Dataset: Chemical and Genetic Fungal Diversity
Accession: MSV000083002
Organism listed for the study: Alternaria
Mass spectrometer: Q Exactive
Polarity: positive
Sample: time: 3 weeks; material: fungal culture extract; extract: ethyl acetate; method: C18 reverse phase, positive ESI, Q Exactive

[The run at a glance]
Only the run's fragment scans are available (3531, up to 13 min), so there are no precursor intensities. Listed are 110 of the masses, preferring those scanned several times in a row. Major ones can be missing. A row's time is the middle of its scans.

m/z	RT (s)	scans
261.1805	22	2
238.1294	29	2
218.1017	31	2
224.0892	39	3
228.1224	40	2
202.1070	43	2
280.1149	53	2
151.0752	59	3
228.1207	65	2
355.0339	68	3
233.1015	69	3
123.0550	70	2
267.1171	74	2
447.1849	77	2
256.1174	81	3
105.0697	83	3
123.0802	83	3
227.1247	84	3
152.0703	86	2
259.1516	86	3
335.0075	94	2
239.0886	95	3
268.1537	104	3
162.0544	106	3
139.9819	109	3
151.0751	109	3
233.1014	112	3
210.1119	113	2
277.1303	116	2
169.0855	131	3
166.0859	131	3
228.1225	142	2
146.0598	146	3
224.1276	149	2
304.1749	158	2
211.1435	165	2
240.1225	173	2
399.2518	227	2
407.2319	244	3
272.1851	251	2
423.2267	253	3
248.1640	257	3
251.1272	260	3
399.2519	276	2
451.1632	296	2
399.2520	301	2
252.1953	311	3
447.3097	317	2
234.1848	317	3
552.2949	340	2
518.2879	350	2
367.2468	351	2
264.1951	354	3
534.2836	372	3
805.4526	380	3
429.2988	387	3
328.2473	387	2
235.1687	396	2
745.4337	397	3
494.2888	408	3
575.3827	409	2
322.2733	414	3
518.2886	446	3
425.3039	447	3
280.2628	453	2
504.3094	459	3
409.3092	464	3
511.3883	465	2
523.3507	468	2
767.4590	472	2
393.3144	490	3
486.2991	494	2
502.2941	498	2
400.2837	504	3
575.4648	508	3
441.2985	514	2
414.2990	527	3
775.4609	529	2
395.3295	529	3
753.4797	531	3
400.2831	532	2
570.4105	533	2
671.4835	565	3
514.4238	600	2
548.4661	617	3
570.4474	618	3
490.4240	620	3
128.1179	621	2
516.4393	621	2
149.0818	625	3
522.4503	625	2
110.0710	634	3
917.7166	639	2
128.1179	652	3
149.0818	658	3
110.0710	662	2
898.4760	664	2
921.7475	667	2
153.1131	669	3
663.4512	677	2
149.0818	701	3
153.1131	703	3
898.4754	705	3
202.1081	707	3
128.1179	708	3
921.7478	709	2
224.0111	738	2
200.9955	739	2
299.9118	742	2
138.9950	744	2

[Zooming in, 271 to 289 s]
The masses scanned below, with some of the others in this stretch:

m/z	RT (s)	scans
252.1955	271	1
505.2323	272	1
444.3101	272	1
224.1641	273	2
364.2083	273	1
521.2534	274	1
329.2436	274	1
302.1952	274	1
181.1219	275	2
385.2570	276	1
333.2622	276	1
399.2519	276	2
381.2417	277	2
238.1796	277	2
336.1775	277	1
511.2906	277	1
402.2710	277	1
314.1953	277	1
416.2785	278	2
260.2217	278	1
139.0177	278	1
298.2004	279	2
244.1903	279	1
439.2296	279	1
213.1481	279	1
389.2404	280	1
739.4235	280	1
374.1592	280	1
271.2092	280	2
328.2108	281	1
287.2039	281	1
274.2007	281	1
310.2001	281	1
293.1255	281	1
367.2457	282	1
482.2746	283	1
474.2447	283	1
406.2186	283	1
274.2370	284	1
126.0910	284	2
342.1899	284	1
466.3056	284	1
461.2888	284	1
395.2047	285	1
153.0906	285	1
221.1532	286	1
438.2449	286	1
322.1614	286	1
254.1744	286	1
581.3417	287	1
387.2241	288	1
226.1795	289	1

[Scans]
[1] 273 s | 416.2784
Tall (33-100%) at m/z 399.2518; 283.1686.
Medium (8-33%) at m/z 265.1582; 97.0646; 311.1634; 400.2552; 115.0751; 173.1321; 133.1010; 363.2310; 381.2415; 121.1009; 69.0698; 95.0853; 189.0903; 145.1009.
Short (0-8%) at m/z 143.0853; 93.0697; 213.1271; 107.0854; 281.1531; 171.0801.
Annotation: The ion is C25H38NO4+.
Annotated peaks:
  m/z 399.2518 C25H35O4+ loss of NH3
  m/z 381.2415 C25H33O3+ loss of H2O + NH3
  m/z 363.2310 C25H31O2+ loss of 2 H2O + NH3
  m/z 283.1686 C19H23O2+
  m/z 213.1271 C15H17O+
  m/z 189.0903 C12H13O2+
  m/z 173.1321 C13H17+
  m/z 171.0801 C12H11O+
  m/z 145.1009 C11H13+
  m/z 143.0853 C11H11+
  m/z 133.1010 C10H13+
  m/z 121.1009 C9H13+
  m/z 115.0751 C6H11O2+
  m/z 107.0854 C8H11+
  m/z 97.0646 C6H9O+
  m/z 95.0853 C7H11+
  m/z 93.0697 C7H9+
  m/z 69.0698 C5H9+

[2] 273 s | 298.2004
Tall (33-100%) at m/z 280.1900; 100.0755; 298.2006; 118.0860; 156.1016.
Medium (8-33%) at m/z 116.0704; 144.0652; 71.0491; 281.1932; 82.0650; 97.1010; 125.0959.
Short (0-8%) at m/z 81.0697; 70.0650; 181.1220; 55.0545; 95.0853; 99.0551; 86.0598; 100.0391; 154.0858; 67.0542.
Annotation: Level 3: related to the [M+H]+ ion of 1-[2-(hydroxymethyl)pyrrolidin-1-yl]-2-methyldec-8-ene-1,3-dione, CC=CCCCCC(=O)C(C)C(=O)N1CCCC1CO, with +O (+15.9949 Da). (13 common, 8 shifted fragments) Ion C16H28NO4+, neutral C16H27NO4. Likely change: an extra oxygen (hydroxylated or oxidized form). The link is tentative.
Annotated peaks:
  m/z 298.2006 C16H28NO4+ precursor
  m/z 280.1900 C16H26NO3+ loss of H2O
  m/z 181.1220 C11H17O2+
  m/z 156.1016 C8H14NO2+
  m/z 154.0858 C8H12NO2+
  m/z 144.0652 C6H10NO3+
  m/z 125.0959 C8H13O+
  m/z 118.0860 C5H12NO2+
  m/z 116.0704 C5H10NO2+
  m/z 100.0755 C5H10NO+
  m/z 97.1010 C7H13+
  m/z 95.0853 C7H11+
  m/z 86.0598 C4H8NO+
  m/z 82.0650 C5H8N+
  m/z 81.0697 C6H9+
  m/z 71.0491 C4H7O+
  m/z 70.0650 C4H8N+
  m/z 67.0542 C5H7+
  m/z 55.0545 C4H7+

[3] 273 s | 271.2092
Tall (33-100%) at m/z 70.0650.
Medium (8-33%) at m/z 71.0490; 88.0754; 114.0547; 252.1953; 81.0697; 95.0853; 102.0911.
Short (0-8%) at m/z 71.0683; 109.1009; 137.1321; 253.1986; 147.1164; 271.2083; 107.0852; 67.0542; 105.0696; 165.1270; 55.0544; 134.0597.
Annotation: Fragments with one fitting formula: 137.1321 C10H17+, 109.1009 C8H13+, 102.0911 C5H12NO+, 95.0853 C7H11+, 88.0754 C4H10NO+, 81.0697 C6H9+, 71.0490 C4H7O+, 70.0650 C4H8N+. Possible markers: 70.0650 (proline immonium). Formula: undetermined. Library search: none.

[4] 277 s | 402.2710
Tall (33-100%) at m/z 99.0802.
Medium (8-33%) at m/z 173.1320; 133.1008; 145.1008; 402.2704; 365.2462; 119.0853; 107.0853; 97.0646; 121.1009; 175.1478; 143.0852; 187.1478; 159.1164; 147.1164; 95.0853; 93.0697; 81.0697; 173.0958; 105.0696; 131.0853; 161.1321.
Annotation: Best ion formula, uncertain: C25H37O4+. What was isolated is the M+1 isotope of that ion.

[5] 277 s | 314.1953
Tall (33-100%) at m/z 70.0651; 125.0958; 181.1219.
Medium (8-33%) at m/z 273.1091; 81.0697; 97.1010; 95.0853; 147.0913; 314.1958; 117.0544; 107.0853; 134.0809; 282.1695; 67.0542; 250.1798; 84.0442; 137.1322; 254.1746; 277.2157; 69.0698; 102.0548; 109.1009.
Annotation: The ion is C16H28NO5+.
Annotated peaks:
  m/z 314.1958 C16H28NO5+ precursor
  m/z 282.1695 C15H24NO4+ loss of CH4O
  m/z 254.1746 C14H24NO3+ loss of C2H4O2
  m/z 250.1798 C15H24NO2+ loss of CH2O2 + H2O
  m/z 181.1219 C11H17O2+
  m/z 137.1322 C10H17+
  m/z 134.0809 C5H12NO3+
  m/z 125.0958 C8H13O+
  m/z 117.0544 C5H9O3+
  m/z 109.1009 C8H13+
  m/z 107.0853 C8H11+
  m/z 102.0548 C4H8NO2+
  m/z 97.1010 C7H13+
  m/z 95.0853 C7H11+
  m/z 84.0442 C4H6NO+
  m/z 81.0697 C6H9+
  m/z 70.0651 C4H8N+
  m/z 69.0698 C5H9+
  m/z 67.0542 C5H7+

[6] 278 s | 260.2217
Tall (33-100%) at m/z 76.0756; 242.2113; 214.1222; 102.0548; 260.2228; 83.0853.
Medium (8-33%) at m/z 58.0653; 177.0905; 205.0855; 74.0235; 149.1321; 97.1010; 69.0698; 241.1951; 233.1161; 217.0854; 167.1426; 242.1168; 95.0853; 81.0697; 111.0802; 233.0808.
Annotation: Best ion formula, uncertain: C14H30NO3+.
Possible structures for C14H29NO3 [M+H]+ (probability):
  3-hydroxy-N-[(2S)-1-hydroxypropan-2-yl]-2-methyldecanamide, CCCCCCCC(O)C(C)C(=O)NC(C)CO (0.06)
  CCCCCCCCCC(O)CC(=O)NCCO (in silico) (0.05)
  none of these (0.89)
Annotated peaks:
  m/z 260.2228 C14H30NO3+ precursor
  m/z 242.2113 C14H28NO2+ loss of H2O
  m/z 167.1426 C11H19O+
  m/z 149.1321 C11H17+
  m/z 111.0802 C7H11O+
  m/z 102.0548 C4H8NO2+
  m/z 97.1010 C7H13+
  m/z 95.0853 C7H11+
  m/z 83.0853 C6H11+
  m/z 81.0697 C6H9+
  m/z 76.0756 C3H10NO+
  m/z 74.0235 C2H4NO2+
  m/z 69.0698 C5H9+
  m/z 58.0653 C3H8N+

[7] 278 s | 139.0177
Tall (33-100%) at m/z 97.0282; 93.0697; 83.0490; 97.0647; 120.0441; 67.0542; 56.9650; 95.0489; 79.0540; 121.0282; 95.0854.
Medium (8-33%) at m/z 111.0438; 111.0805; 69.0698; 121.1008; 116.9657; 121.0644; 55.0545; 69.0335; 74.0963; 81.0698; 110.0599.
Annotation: Probably not a sample metabolite as such: calcium adduct ion, CaC4H7N2O+. A better scan would help confirm this.

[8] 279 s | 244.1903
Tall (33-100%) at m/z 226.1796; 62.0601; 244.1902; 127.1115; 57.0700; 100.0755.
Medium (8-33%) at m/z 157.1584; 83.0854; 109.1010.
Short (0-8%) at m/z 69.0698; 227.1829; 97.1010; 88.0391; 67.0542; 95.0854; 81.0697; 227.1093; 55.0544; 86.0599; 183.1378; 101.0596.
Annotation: Ion C13H26NO3+, likely [M+H]+ of C13H25NO3; structure open.
Annotated peaks:
  m/z 244.1902 C13H26NO3+ precursor
  m/z 226.1796 C13H24NO2+ loss of H2O
  m/z 157.1584 C10H21O+ loss of C3H5NO2
  m/z 127.1115 C8H15O+
  m/z 109.1010 C8H13+
  m/z 100.0755 C5H10NO+
  m/z 97.1010 C7H13+
  m/z 88.0391 C3H6NO2+
  m/z 83.0854 C6H11+
  m/z 69.0698 C5H9+
  m/z 62.0601 C2H8NO+
  m/z 57.0700 C4H9+

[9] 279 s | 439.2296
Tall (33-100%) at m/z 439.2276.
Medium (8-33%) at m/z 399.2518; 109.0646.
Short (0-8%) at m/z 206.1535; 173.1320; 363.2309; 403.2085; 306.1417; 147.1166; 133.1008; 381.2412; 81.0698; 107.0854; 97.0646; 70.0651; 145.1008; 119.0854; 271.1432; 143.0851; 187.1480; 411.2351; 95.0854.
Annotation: Neutral losses: CO to 411.2351, 2 H2O to 403.2085. Fragments with one fitting formula: 173.1320 C13H17+, 147.1166 C11H15+, 145.1008 C11H13+, 143.0851 C11H11+, 133.1008 C10H13+, 119.0854 C9H11+, 109.0646 C7H9O+, 107.0854 C8H11+, 97.0646 C6H9O+, 95.0854 C7H11+, 81.0698 C6H9+, 70.0651 C4H8N+. Possible markers: 70.0651 (proline immonium). Formula: undetermined. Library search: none.

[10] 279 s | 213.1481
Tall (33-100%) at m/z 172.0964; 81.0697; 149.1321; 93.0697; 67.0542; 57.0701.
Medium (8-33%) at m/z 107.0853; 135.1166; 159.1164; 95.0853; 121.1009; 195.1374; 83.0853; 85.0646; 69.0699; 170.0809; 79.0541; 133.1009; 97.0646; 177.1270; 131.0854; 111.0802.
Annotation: The ion is C12H21O3+.
Annotated peaks:
  m/z 195.1374 C12H19O2+ loss of H2O
  m/z 177.1270 C12H17O+ loss of 2 H2O
  m/z 159.1164 C12H15+ loss of 3 H2O
  m/z 149.1321 C11H17+ loss of CH2O2 + H2O
  m/z 135.1166 C10H15+ loss of C2H6O3
  m/z 133.1009 C10H13+
  m/z 131.0854 C10H11+
  m/z 121.1009 C9H13+ loss of C3H8O3
  m/z 111.0802 C7H11O+
  m/z 107.0853 C8H11+
  m/z 97.0646 C6H9O+
  m/z 95.0853 C7H11+
  m/z 93.0697 C7H9+
  m/z 85.0646 C5H9O+
  m/z 83.0853 C6H11+
  m/z 81.0697 C6H9+
  m/z 79.0541 C6H7+
  m/z 69.0699 C5H9+
  m/z 67.0542 C5H7+
  m/z 57.0701 C4H9+

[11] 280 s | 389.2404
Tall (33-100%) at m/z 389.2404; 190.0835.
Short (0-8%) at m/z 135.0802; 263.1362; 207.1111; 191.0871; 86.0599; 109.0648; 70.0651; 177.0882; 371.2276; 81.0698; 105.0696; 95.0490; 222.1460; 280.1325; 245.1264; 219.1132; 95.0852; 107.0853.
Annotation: Ion C20H34N2NaO4+, likely [M+Na]+ of C20H34N2O4; structure open.
Annotated peaks:
  m/z 389.2404 C20H34N2NaO4+ precursor
  m/z 263.1362 C12H20N2NaO3+
  m/z 190.0835 C9H13NNaO2+
  m/z 135.0802 C9H11O+
  m/z 109.0648 C7H9O+
  m/z 86.0599 C4H8NO+
  m/z 70.0651 C4H8N+

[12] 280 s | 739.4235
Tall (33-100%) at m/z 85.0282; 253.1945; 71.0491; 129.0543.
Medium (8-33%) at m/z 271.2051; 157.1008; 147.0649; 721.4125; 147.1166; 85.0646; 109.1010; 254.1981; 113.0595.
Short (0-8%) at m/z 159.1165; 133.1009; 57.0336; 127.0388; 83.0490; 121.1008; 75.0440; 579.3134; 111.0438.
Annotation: [M+H]+ of C39H62O13; a weak lead is CC1OC(OC2C(OC3CCC4(C)C(=CCC5C4CCC4(C)C5CC5OC6(CCC(CO)CO6)C(C)C54)C3)OC(CO)C(O)C2O)C(O)C(O)C1O or something close to it. Class: Steroids and steroid derivatives.
Annotated peaks:
  m/z 721.4125 C39H61O12+ loss of H2O
  m/z 579.3134 C31H47O10+
  m/z 271.2051 C19H27O+
  m/z 253.1945 C19H25+
  m/z 159.1165 C12H15+
  m/z 157.1008 C12H13+
  m/z 147.1166 C11H15+
  m/z 147.0649 C6H11O4+
  m/z 133.1009 C10H13+
  m/z 129.0543 C6H9O3+
  m/z 127.0388 C6H7O3+
  m/z 121.1008 C9H13+
  m/z 113.0595 C6H9O2+
  m/z 111.0438 C6H7O2+
  m/z 109.1010 C8H13+
  m/z 85.0646 C5H9O+
  m/z 85.0282 C4H5O2+
  m/z 83.0490 C5H7O+
  m/z 75.0440 C3H7O2+
  m/z 71.0491 C4H7O+
  m/z 57.0336 C3H5O+

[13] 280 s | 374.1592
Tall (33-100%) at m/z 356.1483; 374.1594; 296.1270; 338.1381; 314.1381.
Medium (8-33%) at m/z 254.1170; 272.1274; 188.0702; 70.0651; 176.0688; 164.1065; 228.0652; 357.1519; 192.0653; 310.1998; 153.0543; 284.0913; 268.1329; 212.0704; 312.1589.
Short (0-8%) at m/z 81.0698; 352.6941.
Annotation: Ion C20H24NO6+, likely [M+H]+ of C20H23NO6; structure open.
Annotated peaks:
  m/z 374.1594 C20H24NO6+ precursor
  m/z 356.1483 C20H22NO5+ loss of H2O
  m/z 338.1381 C20H20NO4+ loss of 2 H2O
  m/z 314.1381 C18H20NO4+ loss of C2H4O2
  m/z 312.1589 C19H22NO3+ loss of CH2O3
  m/z 296.1270 C18H18NO3+ loss of C2H6O3
  m/z 284.0913 C16H14NO4+ loss of C4H10O2
  m/z 272.1274 C16H18NO3+
  m/z 268.1329 C17H18NO2+
  m/z 254.1170 C16H16NO2+
  m/z 228.0652 C13H10NO3+
  m/z 212.0704 C13H10NO2+
  m/z 192.0653 C10H10NO3+
  m/z 188.0702 C11H10NO2+
  m/z 164.1065 C10H14NO+
  m/z 153.0543 C8H9O3+
  m/z 81.0698 C6H9+
  m/z 70.0651 C4H8N+

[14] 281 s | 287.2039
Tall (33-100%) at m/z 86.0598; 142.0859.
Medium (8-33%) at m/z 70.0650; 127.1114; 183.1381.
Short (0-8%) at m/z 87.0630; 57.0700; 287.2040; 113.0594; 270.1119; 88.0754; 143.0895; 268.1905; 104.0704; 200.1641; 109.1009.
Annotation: The ion is C15H28NO4+. What was isolated is the M+1 isotope of that ion.

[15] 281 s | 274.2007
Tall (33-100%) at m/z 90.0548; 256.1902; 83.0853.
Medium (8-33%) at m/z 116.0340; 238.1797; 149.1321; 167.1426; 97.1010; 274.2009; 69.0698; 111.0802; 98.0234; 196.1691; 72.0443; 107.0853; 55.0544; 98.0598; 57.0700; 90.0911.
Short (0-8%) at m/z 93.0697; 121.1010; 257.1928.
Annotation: Level 3: related to the [M+H]+ ion of 3-hydroxyundecanoyl glycine, CCCCCCCCC(O)CC(=O)NCC(=O)O, with +CH2 (+14.0157 Da). (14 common, 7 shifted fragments) That gives C14H27NO4 ([M+H]+). Suggests one more CH2 (methylated form or homolog). Treat the relationship as a lead only.
Annotated peaks:
  m/z 274.2009 C14H28NO4+ precursor
  m/z 256.1902 C14H26NO3+ loss of H2O
  m/z 196.1691 C12H22NO+ loss of C2H6O3
  m/z 167.1426 C11H19O+
  m/z 149.1321 C11H17+
  m/z 121.1010 C9H13+
  m/z 111.0802 C7H11O+
  m/z 107.0853 C8H11+
  m/z 97.1010 C7H13+
  m/z 93.0697 C7H9+
  m/z 90.0911 C4H12NO+
  m/z 90.0548 C3H8NO2+
  m/z 83.0853 C6H11+
  m/z 69.0698 C5H9+
  m/z 57.0700 C4H9+
  m/z 55.0544 C4H7+

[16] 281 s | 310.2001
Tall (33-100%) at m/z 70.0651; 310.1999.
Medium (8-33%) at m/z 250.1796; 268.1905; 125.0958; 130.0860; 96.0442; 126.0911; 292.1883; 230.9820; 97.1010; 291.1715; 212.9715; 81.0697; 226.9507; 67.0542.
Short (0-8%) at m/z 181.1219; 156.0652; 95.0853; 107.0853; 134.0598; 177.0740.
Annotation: Best ion formula, uncertain: C17H28NO4+. A better scan would help confirm this.
Annotated peaks:
  m/z 310.1999 C17H28NO4+ precursor
  m/z 268.1905 C15H26NO3+ loss of C2H2O
  m/z 250.1796 C15H24NO2+ loss of C2H4O2
  m/z 181.1219 C11H17O2+
  m/z 156.0652 C7H10NO3+
  m/z 134.0598 C8H8NO+
  m/z 130.0860 C6H12NO2+
  m/z 126.0911 C7H12NO+
  m/z 125.0958 C8H13O+
  m/z 107.0853 C8H11+
  m/z 97.1010 C7H13+
  m/z 96.0442 C5H6NO+
  m/z 95.0853 C7H11+
  m/z 81.0697 C6H9+
  m/z 70.0651 C4H8N+
  m/z 67.0542 C5H7+

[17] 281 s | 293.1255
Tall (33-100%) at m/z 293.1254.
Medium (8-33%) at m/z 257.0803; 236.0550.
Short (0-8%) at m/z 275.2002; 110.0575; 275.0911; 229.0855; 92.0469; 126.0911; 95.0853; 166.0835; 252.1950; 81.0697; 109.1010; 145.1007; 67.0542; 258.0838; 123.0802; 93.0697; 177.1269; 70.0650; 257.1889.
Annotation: Best ion formula, uncertain: C16H18N2NaO2+. This spectrum alone may not be enough to confirm it.
Possible structures for C16H18N2O2 [M+Na]+ (probability):
  Quinolactacin A, CCC(C)C1N=C(O)c2c1n(C)c1ccccc1c2=O (0.40)
  none of these (0.60)
Annotated peaks:
  m/z 293.1254 C16H18N2NaO2+ precursor
  m/z 236.0550 C12H9N2NaO2+•
  m/z 177.1269 C12H17O+
  m/z 166.0835 C7H13NNaO2+
  m/z 145.1007 C11H13+
  m/z 126.0911 C7H12NO+
  m/z 123.0802 C8H11O+
  m/z 110.0575 C4H9NNaO+
  m/z 109.1010 C8H13+
  m/z 95.0853 C7H11+
  m/z 93.0697 C7H9+
  m/z 92.0469 C4H7NNa+
  m/z 81.0697 C6H9+
  m/z 70.0650 C4H8N+
  m/z 67.0542 C5H7+

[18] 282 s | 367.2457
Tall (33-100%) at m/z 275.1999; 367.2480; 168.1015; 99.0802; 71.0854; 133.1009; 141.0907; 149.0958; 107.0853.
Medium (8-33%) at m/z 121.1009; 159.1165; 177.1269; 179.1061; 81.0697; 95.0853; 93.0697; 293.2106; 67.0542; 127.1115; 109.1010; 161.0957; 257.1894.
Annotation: The ion is C21H35O5+.
Annotated peaks:
  m/z 367.2480 C21H35O5+ precursor
  m/z 293.2106 C18H29O3+ loss of C3H6O2
  m/z 275.1999 C18H27O2+ loss of C3H8O3
  m/z 257.1894 C18H25O+
  m/z 179.1061 C11H15O2+
  m/z 177.1269 C12H17O+
  m/z 161.0957 C11H13O+
  m/z 159.1165 C12H15+
  m/z 149.0958 C10H13O+
  m/z 141.0907 C8H13O2+
  m/z 133.1009 C10H13+
  m/z 127.1115 C8H15O+
  m/z 121.1009 C9H13+
  m/z 109.1010 C8H13+
  m/z 107.0853 C8H11+
  m/z 99.0802 C6H11O+
  m/z 95.0853 C7H11+
  m/z 93.0697 C7H9+
  m/z 81.0697 C6H9+
  m/z 71.0854 C5H11+
  m/z 67.0542 C5H7+

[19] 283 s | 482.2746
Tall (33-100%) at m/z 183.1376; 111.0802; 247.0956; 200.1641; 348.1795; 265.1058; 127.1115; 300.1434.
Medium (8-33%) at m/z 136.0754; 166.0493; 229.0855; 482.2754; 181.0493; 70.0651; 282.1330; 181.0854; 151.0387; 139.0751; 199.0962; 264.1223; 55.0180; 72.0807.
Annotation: Ion C25H40NO8+, likely [M+H]+ of C25H39NO8; structure open.
Annotated peaks:
  m/z 482.2754 C25H40NO8+ precursor
  m/z 348.1795 C19H26NO5+
  m/z 300.1434 C14H22NO6+
  m/z 282.1330 C14H20NO5+
  m/z 265.1058 C14H17O5+
  m/z 264.1223 C14H18NO4+
  m/z 247.0956 C14H15O4+
  m/z 229.0855 C14H13O3+
  m/z 200.1641 C11H22NO2+
  m/z 199.0962 C10H15O4+
  m/z 183.1376 C11H19O2+
  m/z 181.0854 C10H13O3+
  m/z 181.0493 C9H9O4+
  m/z 166.0493 C8H8NO3+
  m/z 151.0387 C8H7O3+
  m/z 139.0751 C8H11O2+
  m/z 136.0754 C8H10NO+
  m/z 127.1115 C8H15O+
  m/z 111.0802 C7H11O+
  m/z 72.0807 C4H10N+
  m/z 70.0651 C4H8N+
  m/z 55.0180 C3H3O+

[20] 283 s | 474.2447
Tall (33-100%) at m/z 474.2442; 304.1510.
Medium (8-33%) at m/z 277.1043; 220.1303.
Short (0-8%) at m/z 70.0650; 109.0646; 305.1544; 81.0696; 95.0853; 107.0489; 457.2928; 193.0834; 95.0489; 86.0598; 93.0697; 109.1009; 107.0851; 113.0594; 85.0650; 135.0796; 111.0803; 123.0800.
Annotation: Best ion formula, uncertain: C24H37NNaO7+.
Annotated peaks:
  m/z 474.2442 C24H37NNaO7+ precursor
  m/z 304.1510 C15H23NNaO4+
  m/z 277.1043 C13H18NaO5+
  m/z 220.1303 C11H19NNaO2+
  m/z 193.0834 C9H14NaO3+
  m/z 135.0796 C9H11O+
  m/z 123.0800 C8H11O+
  m/z 113.0594 C6H9O2+
  m/z 111.0803 C7H11O+
  m/z 109.1009 C8H13+
  m/z 109.0646 C7H9O+
  m/z 107.0851 C8H11+
  m/z 107.0489 C7H7O+
  m/z 95.0853 C7H11+
  m/z 95.0489 C6H7O+
  m/z 93.0697 C7H9+
  m/z 86.0598 C4H8NO+
  m/z 85.0650 C5H9O+
  m/z 81.0696 C6H9+
  m/z 70.0650 C4H8N+

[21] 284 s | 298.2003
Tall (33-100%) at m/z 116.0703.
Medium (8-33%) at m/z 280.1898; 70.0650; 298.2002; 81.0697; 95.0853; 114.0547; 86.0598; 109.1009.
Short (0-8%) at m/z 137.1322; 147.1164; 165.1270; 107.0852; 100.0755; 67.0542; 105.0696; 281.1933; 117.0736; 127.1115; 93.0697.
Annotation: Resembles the [M+H]+ spectrum of 3-hydroxynonanoyl proline (CCCCCCC(O)CC(=O)N1CCCC1C(=O)O, m/z 272.1856); the precursor differs by +C2H2. (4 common, 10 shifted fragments) Formula C16H27NO4, [M+H]+. Reads as C2H2 more (two carbons and a double bond). The scaffold is a hypothesis.
Annotated peaks:
  m/z 298.2002 C16H28NO4+ precursor
  m/z 280.1898 C16H26NO3+ loss of H2O
  m/z 165.1270 C11H17O+
  m/z 147.1164 C11H15+
  m/z 137.1322 C10H17+
  m/z 116.0703 C5H10NO2+
  m/z 114.0547 C5H8NO2+
  m/z 107.0852 C8H11+
  m/z 105.0696 C8H9+
  m/z 95.0853 C7H11+
  m/z 93.0697 C7H9+
  m/z 81.0697 C6H9+
  m/z 70.0650 C4H8N+
  m/z 67.0542 C5H7+

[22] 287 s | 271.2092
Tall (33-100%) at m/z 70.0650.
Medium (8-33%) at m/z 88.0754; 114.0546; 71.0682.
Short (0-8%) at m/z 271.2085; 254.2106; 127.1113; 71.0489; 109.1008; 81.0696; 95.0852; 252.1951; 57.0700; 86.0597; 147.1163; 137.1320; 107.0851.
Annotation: Fragments with one fitting formula: 127.1113 C8H15O+, 109.1008 C8H13+, 88.0754 C4H10NO+, 81.0696 C6H9+, 71.0489 C4H7O+, 70.0650 C4H8N+. Possible markers: 70.0650 (proline immonium). Formula: undetermined. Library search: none.

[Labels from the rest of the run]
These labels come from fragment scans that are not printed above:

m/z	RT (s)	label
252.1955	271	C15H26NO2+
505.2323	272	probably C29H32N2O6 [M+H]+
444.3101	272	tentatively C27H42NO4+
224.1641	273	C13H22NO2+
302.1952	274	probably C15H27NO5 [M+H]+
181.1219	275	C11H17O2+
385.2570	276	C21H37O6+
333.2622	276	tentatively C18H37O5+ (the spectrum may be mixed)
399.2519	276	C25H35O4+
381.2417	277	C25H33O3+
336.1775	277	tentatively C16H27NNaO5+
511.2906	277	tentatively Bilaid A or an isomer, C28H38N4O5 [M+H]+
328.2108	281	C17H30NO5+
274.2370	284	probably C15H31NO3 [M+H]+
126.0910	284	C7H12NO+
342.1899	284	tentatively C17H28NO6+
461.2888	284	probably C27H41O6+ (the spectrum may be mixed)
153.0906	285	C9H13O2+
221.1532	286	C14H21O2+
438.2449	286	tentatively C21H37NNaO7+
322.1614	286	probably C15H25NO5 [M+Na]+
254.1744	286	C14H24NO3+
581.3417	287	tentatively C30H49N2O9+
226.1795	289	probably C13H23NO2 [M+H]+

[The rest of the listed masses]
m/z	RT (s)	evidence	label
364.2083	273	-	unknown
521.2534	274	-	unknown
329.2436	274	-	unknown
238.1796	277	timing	probably [M+H-2H2O]+ of the molecule that gives 274.2007 (C14H27NO4)
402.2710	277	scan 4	perhaps an isotope peak of C25H37O4+
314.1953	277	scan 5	C16H28NO5+
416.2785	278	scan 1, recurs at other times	C25H38NO4+ (perhaps background, or a peak's tail)
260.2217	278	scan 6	tentatively C14H30NO3+
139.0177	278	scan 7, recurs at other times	probably a calcium adduct ion (perhaps background, or a peak's tail)
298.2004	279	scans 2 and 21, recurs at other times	probably C16H27NO4 [M+H]+ (perhaps background, or a peak's tail)
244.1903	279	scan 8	probably C13H25NO3 [M+H]+
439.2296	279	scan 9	unknown
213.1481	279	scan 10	C12H21O3+
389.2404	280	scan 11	probably C20H34N2O4 [M+Na]+
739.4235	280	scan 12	tentatively CC1OC(OC2C(OC3CCC4(C)C(=CCC5C4CCC4(C)C5CC5OC6(CCC(CO)CO6)C(C)C54)C3)OC(CO)C(O)C2O)C(O)C(O)C1O or an isomer, C39H62O13 [M+H]+
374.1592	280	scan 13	probably C20H23NO6 [M+H]+
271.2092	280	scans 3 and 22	unknown
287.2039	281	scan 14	perhaps an isotope peak of C15H28NO4+
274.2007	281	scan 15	probably C14H27NO4 [M+H]+
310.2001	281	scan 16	tentatively C17H28NO4+
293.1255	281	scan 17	tentatively C16H18N2NaO2+
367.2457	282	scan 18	C21H35O5+
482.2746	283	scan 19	probably C25H39NO8 [M+H]+
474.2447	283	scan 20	tentatively C24H37NNaO7+
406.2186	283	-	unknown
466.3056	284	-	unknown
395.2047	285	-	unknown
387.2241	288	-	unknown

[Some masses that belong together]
- At 281 s, 2 masses probably come from one molecule, C14H27NO4: 274.2007 [M+H]+ and 238.1796 [M+H-2H2O]+.